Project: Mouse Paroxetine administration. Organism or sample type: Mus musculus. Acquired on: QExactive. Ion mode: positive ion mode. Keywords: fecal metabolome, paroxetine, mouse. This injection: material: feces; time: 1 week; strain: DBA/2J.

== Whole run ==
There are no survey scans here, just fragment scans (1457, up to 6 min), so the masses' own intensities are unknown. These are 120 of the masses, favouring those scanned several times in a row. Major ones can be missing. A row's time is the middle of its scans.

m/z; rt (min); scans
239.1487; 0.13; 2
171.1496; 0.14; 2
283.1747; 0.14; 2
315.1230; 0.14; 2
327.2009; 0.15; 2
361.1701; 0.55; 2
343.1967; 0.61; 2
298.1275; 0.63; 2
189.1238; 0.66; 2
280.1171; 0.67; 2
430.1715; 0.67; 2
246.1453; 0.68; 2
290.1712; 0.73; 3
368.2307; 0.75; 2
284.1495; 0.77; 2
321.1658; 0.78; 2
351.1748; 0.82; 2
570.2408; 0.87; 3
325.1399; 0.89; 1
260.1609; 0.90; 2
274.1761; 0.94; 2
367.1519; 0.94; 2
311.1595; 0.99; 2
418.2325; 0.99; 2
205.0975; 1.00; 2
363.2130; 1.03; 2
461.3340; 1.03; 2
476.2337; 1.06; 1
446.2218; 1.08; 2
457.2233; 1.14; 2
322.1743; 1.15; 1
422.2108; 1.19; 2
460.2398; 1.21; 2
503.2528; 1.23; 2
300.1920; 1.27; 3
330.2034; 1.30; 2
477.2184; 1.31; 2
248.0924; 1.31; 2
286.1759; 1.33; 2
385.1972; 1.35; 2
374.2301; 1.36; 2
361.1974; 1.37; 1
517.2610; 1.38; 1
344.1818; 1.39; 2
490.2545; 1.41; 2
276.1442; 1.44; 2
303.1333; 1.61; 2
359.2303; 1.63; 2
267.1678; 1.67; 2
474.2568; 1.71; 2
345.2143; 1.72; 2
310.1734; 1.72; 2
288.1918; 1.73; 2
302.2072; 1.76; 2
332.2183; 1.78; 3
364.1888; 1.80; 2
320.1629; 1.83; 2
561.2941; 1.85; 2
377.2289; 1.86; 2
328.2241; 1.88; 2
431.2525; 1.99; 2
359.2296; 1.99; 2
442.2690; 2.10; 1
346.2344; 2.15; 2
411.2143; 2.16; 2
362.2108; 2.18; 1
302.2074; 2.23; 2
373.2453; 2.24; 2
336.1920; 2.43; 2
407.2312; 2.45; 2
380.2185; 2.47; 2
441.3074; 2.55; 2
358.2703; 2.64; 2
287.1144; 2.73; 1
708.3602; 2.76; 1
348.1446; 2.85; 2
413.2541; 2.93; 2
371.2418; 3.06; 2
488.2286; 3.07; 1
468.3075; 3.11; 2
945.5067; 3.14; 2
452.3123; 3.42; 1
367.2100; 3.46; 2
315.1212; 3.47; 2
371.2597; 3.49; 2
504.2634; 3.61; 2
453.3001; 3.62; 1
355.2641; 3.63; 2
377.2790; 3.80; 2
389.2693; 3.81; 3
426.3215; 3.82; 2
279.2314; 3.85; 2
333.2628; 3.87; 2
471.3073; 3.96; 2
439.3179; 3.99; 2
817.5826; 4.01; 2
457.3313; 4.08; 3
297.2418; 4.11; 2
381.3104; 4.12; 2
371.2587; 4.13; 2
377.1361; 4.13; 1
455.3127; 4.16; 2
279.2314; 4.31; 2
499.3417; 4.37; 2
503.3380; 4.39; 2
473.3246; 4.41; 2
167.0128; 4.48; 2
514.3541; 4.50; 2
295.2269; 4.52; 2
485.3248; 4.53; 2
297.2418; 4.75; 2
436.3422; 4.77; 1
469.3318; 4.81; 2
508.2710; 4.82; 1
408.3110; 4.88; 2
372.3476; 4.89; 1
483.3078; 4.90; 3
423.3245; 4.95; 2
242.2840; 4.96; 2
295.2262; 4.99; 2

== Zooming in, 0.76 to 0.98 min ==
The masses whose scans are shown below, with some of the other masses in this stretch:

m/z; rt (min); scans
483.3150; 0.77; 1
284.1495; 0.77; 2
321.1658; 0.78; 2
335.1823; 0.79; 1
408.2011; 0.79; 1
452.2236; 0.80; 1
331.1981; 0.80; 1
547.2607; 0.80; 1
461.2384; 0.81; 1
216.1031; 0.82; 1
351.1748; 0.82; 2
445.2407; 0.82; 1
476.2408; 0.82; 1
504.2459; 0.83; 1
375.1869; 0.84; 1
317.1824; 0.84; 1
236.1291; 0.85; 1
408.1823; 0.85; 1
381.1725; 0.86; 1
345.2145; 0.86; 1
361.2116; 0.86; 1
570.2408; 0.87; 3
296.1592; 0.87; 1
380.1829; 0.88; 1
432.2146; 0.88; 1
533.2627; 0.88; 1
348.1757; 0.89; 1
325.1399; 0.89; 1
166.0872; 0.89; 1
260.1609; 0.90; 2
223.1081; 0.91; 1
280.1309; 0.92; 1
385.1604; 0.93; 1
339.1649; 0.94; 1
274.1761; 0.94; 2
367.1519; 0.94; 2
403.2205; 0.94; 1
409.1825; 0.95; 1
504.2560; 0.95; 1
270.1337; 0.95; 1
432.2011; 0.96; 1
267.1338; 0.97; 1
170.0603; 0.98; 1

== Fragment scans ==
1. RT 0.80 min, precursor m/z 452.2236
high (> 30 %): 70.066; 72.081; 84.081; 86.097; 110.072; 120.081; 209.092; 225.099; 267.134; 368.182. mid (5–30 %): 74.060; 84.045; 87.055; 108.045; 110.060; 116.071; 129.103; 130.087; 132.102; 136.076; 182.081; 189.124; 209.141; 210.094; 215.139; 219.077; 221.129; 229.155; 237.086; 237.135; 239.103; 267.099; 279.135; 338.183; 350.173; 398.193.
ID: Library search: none. No formula scored well. Neutral losses: 3 H2O to 398.193. Small ions: 130.087 C6H12NO2+, 116.071 C5H10NO2+, 110.060 C6H8NO+, 87.055 C3H7N2O+, 86.097 C5H12N+, 84.081 C5H10N+, 84.045 C4H6NO+, 74.060 C3H8NO+, 72.081 C4H10N+, 70.066 C4H8N+.

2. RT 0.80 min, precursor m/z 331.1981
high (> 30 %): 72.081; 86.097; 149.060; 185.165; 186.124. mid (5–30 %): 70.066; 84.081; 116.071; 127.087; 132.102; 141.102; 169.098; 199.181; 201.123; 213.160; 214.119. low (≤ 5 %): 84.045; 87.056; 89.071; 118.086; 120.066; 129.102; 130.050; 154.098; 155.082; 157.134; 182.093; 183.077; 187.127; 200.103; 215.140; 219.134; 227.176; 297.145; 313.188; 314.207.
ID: [M+H]+ of C14H26N4O5; a weak lead is Asn-Val-Val, CC(C)C(NC(=O)C(NC(=O)C(N)CC(N)=O)C(C)C)C(=O)O or something close to it. Likely class: Polypeptides.
Candidates for C14H26N4O5 [M+H]+, with the chance of each:
Asn-Val-Val, CC(C)C(NC(=O)C(NC(=O)C(N)CC(N)=O)C(C)C)C(=O)O: 0.37
none of these: 0.63
Assigned peaks:
70.066 = C4H8N+
72.081 = C4H10N+
84.081 = C5H10N+
86.097 = C5H12N+
116.071 = C5H10NO2+
118.086 = C5H12NO2+
127.087 = C6H11N2O+
132.102 = C6H14NO2+
141.102 = C7H13N2O+
149.060 = C9H9O2+
155.082 = C7H11N2O2+
169.098 = C8H13N2O2+
185.165 = C10H21N2O+
186.124 = C8H16N3O2+
199.181 = C11H23N2O+
200.103 = C8H14N3O3+
201.123 = C9H17N2O3+
213.160 = C11H21N2O2+
214.119 = C9H16N3O3+
215.140 = C10H19N2O3+

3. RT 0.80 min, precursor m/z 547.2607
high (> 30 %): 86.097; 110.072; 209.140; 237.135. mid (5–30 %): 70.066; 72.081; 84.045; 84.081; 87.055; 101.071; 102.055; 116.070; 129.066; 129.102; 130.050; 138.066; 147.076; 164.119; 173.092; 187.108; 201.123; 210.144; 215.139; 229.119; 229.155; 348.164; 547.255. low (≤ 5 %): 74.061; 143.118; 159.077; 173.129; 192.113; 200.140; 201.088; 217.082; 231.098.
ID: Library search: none. No formula scored well. Small ions: 173.092 C7H13N2O3+, 147.076 C5H11N2O3+, 130.050 C5H8NO3+, 129.066 C5H9N2O2+, 116.070 C5H10NO2+, 102.055 C4H8NO2+, 101.071 C4H9N2O+, 87.055 C3H7N2O+, 86.097 C5H12N+, 84.081 C5H10N+, 84.045 C4H6NO+, 72.081 C4H10N+, 70.066 C4H8N+.

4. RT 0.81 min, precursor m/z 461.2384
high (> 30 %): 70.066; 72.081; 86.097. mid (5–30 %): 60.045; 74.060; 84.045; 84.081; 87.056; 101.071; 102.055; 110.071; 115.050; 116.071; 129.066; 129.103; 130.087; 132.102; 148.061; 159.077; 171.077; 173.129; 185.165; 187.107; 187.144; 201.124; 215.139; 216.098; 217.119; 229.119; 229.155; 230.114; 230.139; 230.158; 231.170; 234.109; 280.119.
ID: Tentative composition C21H34N4NaO6+. Another ion of the same compound would help confirm this.
Assigned peaks:
60.045 = C2H6NO+
70.066 = C4H8N+
72.081 = C4H10N+
74.060 = C3H8NO+
84.045 = C4H6NO+
84.081 = C5H10N+
86.097 = C5H12N+
87.056 = C3H7N2O+
101.071 = C4H9N2O+
102.055 = C4H8NO2+
110.071 = C5H8N3+
115.050 = C4H7N2O2+
116.071 = C5H10NO2+
129.066 = C5H9N2O2+
130.087 = C6H12NO2+
132.102 = C6H14NO2+
148.061 = C5H10NO4+
159.077 = C6H11N2O3+
171.077 = C7H11N2O3+
173.129 = C8H17N2O2+
185.165 = C10H21N2O+
187.107 = C8H15N2O3+
187.144 = C9H19N2O2+
201.124 = C9H17N2O3+
215.139 = C10H19N2O3+
216.098 = C8H14N3O4+
229.119 = C10H17N2O4+
230.139 = C11H20NO4+
231.170 = C11H23N2O3+
234.109 = C8H16N3O5+
280.119 = C14H18NO5+

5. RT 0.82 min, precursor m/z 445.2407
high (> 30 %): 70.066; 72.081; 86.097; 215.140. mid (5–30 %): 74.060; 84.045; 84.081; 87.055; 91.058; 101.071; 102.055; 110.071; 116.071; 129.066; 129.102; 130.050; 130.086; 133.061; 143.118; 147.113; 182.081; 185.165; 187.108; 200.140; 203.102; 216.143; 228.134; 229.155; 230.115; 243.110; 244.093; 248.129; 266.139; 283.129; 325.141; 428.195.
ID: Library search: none. No formula scored well. Small ions: 130.050 C5H8NO3+, 129.066 C5H9N2O2+, 116.071 C5H10NO2+, 102.055 C4H8NO2+, 101.071 C4H9N2O+, 87.055 C3H7N2O+, 86.097 C5H12N+, 84.081 C5H10N+, 84.045 C4H6NO+, 74.060 C3H8NO+, 72.081 C4H10N+, 70.066 C4H8N+.

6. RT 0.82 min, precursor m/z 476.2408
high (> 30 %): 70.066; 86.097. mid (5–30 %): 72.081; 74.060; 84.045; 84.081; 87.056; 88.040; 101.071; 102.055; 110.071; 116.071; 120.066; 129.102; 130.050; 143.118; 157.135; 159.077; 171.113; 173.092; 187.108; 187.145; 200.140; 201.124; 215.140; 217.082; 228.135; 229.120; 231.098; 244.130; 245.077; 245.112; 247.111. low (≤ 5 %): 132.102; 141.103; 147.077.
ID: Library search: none. No formula scored well. Small ions: 157.135 C8H17N2O+, 130.050 C5H8NO3+, 116.071 C5H10NO2+, 102.055 C4H8NO2+, 101.071 C4H9N2O+, 88.040 C3H6NO2+, 87.056 C3H7N2O+, 86.097 C5H12N+, 84.081 C5H10N+, 84.045 C4H6NO+, 74.060 C3H8NO+, 72.081 C4H10N+, 70.066 C4H8N+.

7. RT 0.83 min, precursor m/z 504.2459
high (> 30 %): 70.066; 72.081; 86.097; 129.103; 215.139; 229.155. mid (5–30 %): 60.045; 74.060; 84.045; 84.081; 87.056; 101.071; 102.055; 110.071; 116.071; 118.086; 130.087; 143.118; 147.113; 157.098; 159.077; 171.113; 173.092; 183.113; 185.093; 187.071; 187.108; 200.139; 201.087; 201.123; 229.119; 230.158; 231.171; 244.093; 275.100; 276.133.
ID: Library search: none. No formula scored well. Small ions: 173.092 C7H13N2O3+, 143.118 C7H15N2O+, 130.087 C6H12NO2+, 118.086 C5H12NO2+, 116.071 C5H10NO2+, 102.055 C4H8NO2+, 101.071 C4H9N2O+, 87.056 C3H7N2O+, 86.097 C5H12N+, 84.081 C5H10N+, 84.045 C4H6NO+, 74.060 C3H8NO+, 72.081 C4H10N+, 70.066 C4H8N+, 60.045 C2H6NO+.

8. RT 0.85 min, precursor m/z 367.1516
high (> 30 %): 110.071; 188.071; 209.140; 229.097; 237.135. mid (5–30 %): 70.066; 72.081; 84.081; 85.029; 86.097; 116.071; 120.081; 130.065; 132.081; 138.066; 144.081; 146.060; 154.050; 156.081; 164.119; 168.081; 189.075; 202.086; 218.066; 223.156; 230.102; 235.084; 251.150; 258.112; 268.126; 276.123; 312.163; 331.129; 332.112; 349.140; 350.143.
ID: Tentative composition C17H23N2O7+. This scan alone may not settle the call.
Assigned peaks:
70.066 = C4H8N+
72.081 = C4H10N+
84.081 = C5H10N+
85.029 = C4H5O2+
86.097 = C5H12N+
116.071 = C5H10NO2+
130.065 = C9H8N+
132.081 = C9H10N+
144.081 = C10H10N+
146.060 = C9H8NO+
154.050 = C7H8NO3+
156.081 = C11H10N+
168.081 = C12H10N+
188.071 = C11H10NO2+
202.086 = C12H12NO2+
209.140 = C12H19NO2+•
218.066 = C8H12NO6+
229.097 = C13H13N2O2+
258.112 = C15H16NO3+
276.123 = C15H18NO4+
331.129 = C17H19N2O5+
332.112 = C17H18NO6+
349.140 = C17H21N2O6+

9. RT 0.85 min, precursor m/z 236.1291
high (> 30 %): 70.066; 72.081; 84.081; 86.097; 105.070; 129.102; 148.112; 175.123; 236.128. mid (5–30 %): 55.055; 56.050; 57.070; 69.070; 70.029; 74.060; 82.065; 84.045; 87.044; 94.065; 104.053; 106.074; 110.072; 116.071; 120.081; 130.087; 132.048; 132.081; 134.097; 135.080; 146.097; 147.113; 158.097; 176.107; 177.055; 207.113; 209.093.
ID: Tentative composition C13H18NO3+.
Assigned peaks:
55.055 = C4H7+
56.050 = C3H6N+
57.070 = C4H9+
69.070 = C5H9+
70.029 = C3H4NO+
70.066 = C4H8N+
72.081 = C4H10N+
74.060 = C3H8NO+
82.065 = C5H8N+
84.045 = C4H6NO+
84.081 = C5H10N+
86.097 = C5H12N+
87.044 = C4H7O2+
94.065 = C6H8N+
105.070 = C8H9+
116.071 = C5H10NO2+
130.087 = C6H12NO2+
132.081 = C9H10N+
134.097 = C9H12N+
135.080 = C9H11O+
146.097 = C10H12N+
148.112 = C10H14N+
158.097 = C11H12N+
176.107 = C11H14NO+
177.055 = C10H9O3+
236.128 = C13H18NO3+ (precursor)

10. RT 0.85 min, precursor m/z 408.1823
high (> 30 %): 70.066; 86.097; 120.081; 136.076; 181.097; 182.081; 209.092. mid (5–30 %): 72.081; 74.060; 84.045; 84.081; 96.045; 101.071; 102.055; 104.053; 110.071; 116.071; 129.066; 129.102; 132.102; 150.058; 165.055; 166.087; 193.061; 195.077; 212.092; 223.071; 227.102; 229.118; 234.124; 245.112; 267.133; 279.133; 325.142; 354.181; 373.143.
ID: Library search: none. No formula scored well. Small ions: 129.066 C5H9N2O2+, 116.071 C5H10NO2+, 102.055 C4H8NO2+, 101.071 C4H9N2O+, 86.097 C5H12N+, 84.081 C5H10N+, 84.045 C4H6NO+, 74.060 C3H8NO+, 72.081 C4H10N+, 70.066 C4H8N+.

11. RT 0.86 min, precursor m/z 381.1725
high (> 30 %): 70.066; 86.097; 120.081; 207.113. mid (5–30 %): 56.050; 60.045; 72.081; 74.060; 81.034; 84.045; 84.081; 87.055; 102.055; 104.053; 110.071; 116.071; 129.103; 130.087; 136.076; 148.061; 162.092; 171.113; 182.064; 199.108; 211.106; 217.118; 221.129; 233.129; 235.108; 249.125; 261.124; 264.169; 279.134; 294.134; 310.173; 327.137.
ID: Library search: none. No formula scored well. Small ions: 116.071 C5H10NO2+, 102.055 C4H8NO2+, 87.055 C3H7N2O+, 86.097 C5H12N+, 84.081 C5H10N+, 84.045 C4H6NO+, 74.060 C3H8NO+, 72.081 C4H10N+, 70.066 C4H8N+, 60.045 C2H6NO+, 56.050 C3H6N+.

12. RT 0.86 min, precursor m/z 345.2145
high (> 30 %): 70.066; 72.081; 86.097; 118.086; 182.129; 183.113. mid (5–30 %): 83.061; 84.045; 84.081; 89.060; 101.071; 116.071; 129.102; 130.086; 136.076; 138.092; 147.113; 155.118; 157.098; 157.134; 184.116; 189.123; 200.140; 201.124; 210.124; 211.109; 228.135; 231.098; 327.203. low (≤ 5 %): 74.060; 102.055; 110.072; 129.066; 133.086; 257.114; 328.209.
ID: [M+H]+ of C15H28N4O5; a weak lead is Gln-Val-Val, CC(C)C(NC(=O)C(NC(=O)C(N)CCC(N)=O)C(C)C)C(=O)O or something close to it.
Candidates for C15H28N4O5 [M+H]+, with the chance of each:
Gln-Val-Val, CC(C)C(NC(=O)C(NC(=O)C(N)CCC(N)=O)C(C)C)C(=O)O: 0.39
none of these: 0.61
Assigned peaks:
70.066 = C4H8N+
72.081 = C4H10N+
74.060 = C3H8NO+
83.061 = C4H7N2+
84.045 = C4H6NO+
84.081 = C5H10N+
86.097 = C5H12N+
89.060 = C4H9O2+
101.071 = C4H9N2O+
110.072 = C5H8N3+
116.071 = C5H10NO2+
118.086 = C5H12NO2+
130.086 = C6H12NO2+
136.076 = C8H10NO+
138.092 = C8H12NO+
147.113 = C6H15N2O2+
155.118 = C8H15N2O+
157.098 = C7H13N2O2+
157.134 = C8H17N2O+
182.129 = C9H16N3O+
183.113 = C9H15N2O2+
189.123 = C8H17N2O3+
200.140 = C9H18N3O2+
201.124 = C9H17N2O3+
210.124 = C10H16N3O2+
211.109 = C10H15N2O3+
228.135 = C10H18N3O3+
231.098 = C9H15N2O5+
257.114 = C11H17N2O5+
327.203 = C15H27N4O4+

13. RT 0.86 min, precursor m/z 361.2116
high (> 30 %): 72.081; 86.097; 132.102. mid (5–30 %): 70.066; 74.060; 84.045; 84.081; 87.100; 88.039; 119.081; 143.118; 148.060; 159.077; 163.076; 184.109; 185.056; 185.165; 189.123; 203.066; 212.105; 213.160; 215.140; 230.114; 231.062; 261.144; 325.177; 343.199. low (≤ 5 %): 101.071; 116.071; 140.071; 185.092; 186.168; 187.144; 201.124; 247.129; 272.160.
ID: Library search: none. Ranked ion formulas (unconfirmed): C20H29N2O4+ 0.63. Top candidate: [M+H]+ of C20H28N2O4. Assuming C20H29N2O4+: fragment formulas: 215.140 C10H19N2O3+, 213.160 C11H21N2O2+, 201.124 C9H17N2O3+, 189.123 C8H17N2O3+, 185.165 C10H21N2O+, 185.092 C8H13N2O3+, 185.056 C7H9N2O4+, 163.076 C10H11O2+, 159.077 C6H11N2O3+, 148.060 C5H10NO4+, 143.118 C7H15N2O+, 132.102 C6H14NO2+, 119.081 C4H11N2O2+, 116.071 C5H10NO2+, 88.039 C3H6NO2+, 86.097 C5H12N+, 84.081 C5H10N+, 84.045 C4H6NO+, 74.060 C3H8NO+, 72.081 C4H10N+, 70.066 C4H8N+.

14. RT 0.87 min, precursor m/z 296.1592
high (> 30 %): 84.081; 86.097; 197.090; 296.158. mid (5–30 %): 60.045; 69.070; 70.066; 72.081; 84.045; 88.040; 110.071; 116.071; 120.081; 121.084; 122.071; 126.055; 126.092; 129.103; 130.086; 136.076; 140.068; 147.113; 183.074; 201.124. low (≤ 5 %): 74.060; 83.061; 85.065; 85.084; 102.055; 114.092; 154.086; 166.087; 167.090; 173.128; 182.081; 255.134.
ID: Tentative composition C12H23N3NaO4+. Another ion of the same compound would help confirm this.
Assigned peaks:
60.045 = C2H6NO+
69.070 = C5H9+
70.066 = C4H8N+
72.081 = C4H10N+
74.060 = C3H8NO+
83.061 = C4H7N2+
84.045 = C4H6NO+
84.081 = C5H10N+
85.065 = C5H9O+
86.097 = C5H12N+
88.040 = C3H6NO2+
102.055 = C4H8NO2+
110.071 = C5H8N3+
114.092 = C6H12NO+
116.071 = C5H10NO2+
122.071 = C6H8N3+
126.055 = C6H8NO2+
126.092 = C7H12NO+
130.086 = C6H12NO2+
136.076 = C8H10NO+
140.068 = C5H11NNaO2+
147.113 = C6H15N2O2+
154.086 = C8H12NO2+
166.087 = C9H12NO2+
173.128 = C8H17N2O2+
182.081 = C9H12NO3+
183.074 = C6H12N2NaO3+
197.090 = C7H14N2NaO3+
201.124 = C9H17N2O3+
255.134 = C12H19N2O4+
296.158 = C12H23N3NaO4+ (precursor)

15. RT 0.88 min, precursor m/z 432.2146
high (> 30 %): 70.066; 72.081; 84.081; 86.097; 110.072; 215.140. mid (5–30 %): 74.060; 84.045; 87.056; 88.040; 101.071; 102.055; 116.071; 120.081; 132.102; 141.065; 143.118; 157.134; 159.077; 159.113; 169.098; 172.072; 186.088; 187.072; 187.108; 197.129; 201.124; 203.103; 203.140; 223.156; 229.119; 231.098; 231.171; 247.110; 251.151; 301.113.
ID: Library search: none. No formula scored well. Small ions: 141.065 C6H9N2O2+, 116.071 C5H10NO2+, 102.055 C4H8NO2+, 101.071 C4H9N2O+, 88.040 C3H6NO2+, 87.056 C3H7N2O+, 86.097 C5H12N+, 84.081 C5H10N+, 84.045 C4H6NO+, 74.060 C3H8NO+, 72.081 C4H10N+, 70.066 C4H8N+.

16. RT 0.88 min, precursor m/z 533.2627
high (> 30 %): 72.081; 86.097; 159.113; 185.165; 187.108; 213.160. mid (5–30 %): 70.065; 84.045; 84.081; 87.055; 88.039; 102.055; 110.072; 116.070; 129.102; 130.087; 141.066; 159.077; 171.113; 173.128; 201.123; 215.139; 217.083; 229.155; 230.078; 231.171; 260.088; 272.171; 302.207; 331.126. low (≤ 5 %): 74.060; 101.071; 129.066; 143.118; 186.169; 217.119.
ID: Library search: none. No formula scored well. Small ions: 141.066 C6H9N2O2+, 116.070 C5H10NO2+, 102.055 C4H8NO2+, 88.039 C3H6NO2+, 87.055 C3H7N2O+, 86.097 C5H12N+, 84.081 C5H10N+, 84.045 C4H6NO+, 72.081 C4H10N+, 70.065 C4H8N+.

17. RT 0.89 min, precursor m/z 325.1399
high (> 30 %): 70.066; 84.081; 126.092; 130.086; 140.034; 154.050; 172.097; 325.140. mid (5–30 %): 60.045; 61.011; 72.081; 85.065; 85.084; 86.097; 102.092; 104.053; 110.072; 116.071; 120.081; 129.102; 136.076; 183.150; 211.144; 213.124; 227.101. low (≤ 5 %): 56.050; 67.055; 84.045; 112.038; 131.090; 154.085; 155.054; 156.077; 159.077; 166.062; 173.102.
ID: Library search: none. Ranked ion formulas (unconfirmed): C15H21N2O6+ 0.31. Small ions: 140.034 C6H6NO3+, 116.071 C5H10NO2+, 86.097 C5H12N+, 84.081 C5H10N+, 72.081 C4H10N+, 70.066 C4H8N+, 60.045 C2H6NO+.

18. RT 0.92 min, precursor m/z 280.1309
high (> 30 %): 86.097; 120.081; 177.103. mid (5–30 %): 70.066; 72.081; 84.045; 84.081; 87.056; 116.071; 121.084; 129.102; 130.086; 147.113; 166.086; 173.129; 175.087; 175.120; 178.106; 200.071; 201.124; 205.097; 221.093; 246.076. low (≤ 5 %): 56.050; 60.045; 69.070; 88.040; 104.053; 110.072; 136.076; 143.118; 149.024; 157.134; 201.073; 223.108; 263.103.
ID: [M+H]+ of C13H17N3O4; a weak lead is asparaginyl-phenylalanine, NC(=O)CC(N)C(=O)NC(Cc1ccccc1)C(=O)O or something close to it. Likely class: Carboxylic acids and derivatives.
Assigned peaks:
60.045 = C2H6NO+
70.066 = C4H8N+
72.081 = C4H10N+
84.045 = C4H6NO+
84.081 = C5H10N+
86.097 = C5H12N+
87.056 = C3H7N2O+
88.040 = C3H6NO2+
116.071 = C5H10NO2+
130.086 = C6H12NO2+
136.076 = C8H10NO+
149.024 = C8H5O3+
166.086 = C9H12NO2+
175.087 = C10H11N2O+
177.103 = C10H13N2O+
200.071 = C12H10NO2+
205.097 = C11H13N2O2+
221.093 = C11H13N2O3+
263.103 = C13H15N2O4+

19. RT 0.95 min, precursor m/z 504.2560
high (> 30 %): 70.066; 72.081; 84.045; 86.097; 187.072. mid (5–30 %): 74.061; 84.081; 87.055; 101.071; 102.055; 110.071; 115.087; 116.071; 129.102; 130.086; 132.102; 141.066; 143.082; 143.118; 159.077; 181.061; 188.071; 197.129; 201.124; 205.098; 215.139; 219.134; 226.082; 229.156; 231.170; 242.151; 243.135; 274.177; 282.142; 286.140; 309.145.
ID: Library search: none. Ranked ion formulas (unconfirmed): C22H38N3O10+ 0.09. Small ions: 132.102 C6H14NO2+, 116.071 C5H10NO2+, 115.087 C5H11N2O+, 102.055 C4H8NO2+, 101.071 C4H9N2O+, 87.055 C3H7N2O+, 86.097 C5H12N+, 84.081 C5H10N+, 84.045 C4H6NO+, 74.061 C3H8NO+, 72.081 C4H10N+, 70.066 C4H8N+.

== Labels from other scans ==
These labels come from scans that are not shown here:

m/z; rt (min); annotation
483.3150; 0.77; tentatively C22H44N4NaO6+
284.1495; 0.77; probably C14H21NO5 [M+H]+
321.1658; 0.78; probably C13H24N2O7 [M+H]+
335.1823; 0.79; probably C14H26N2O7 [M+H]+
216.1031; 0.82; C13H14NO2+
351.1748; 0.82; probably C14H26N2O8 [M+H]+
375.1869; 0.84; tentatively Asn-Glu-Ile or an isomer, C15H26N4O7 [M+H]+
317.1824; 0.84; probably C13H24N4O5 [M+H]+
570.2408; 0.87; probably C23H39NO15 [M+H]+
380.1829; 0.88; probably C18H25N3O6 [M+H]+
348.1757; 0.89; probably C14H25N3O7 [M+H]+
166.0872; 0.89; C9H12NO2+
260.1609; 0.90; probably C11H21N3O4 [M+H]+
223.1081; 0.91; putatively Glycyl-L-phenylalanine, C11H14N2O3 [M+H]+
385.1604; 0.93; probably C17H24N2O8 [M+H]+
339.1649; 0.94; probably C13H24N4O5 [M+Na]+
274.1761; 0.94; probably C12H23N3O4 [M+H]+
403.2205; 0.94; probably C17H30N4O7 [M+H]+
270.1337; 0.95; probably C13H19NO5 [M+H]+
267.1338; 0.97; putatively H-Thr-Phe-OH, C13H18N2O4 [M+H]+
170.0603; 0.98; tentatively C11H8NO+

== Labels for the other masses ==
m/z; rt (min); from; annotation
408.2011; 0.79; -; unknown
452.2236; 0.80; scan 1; unknown
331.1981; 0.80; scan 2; tentatively Asn-Val-Val or an isomer, C14H26N4O5 [M+H]+
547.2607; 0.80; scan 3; unknown
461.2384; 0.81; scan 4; tentatively C21H34N4NaO6+
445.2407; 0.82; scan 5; unknown
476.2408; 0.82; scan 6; unknown
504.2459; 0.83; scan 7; unknown
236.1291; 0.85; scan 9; tentatively C13H18NO3+
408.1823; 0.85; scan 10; unknown
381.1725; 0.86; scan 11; unknown
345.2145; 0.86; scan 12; tentatively Gln-Val-Val or an isomer, C15H28N4O5 [M+H]+
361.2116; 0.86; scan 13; unknown
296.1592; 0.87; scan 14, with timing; probably [M+Na]+ of the molecule that gives 274.1761 (C12H23N3O4)
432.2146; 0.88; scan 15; unknown
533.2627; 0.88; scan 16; unknown
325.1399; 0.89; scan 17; unknown
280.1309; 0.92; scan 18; tentatively asparaginyl-phenylalanine or an isomer, C13H17N3O4 [M+H]+
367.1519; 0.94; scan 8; tentatively C17H23N2O7+
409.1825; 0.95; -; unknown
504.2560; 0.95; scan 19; unknown
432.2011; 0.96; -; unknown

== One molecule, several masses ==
- At 0.94 min, 2 masses probably come from one molecule, C12H23N3O4: 274.1761 [M+H]+ and 296.1592 [M+Na]+.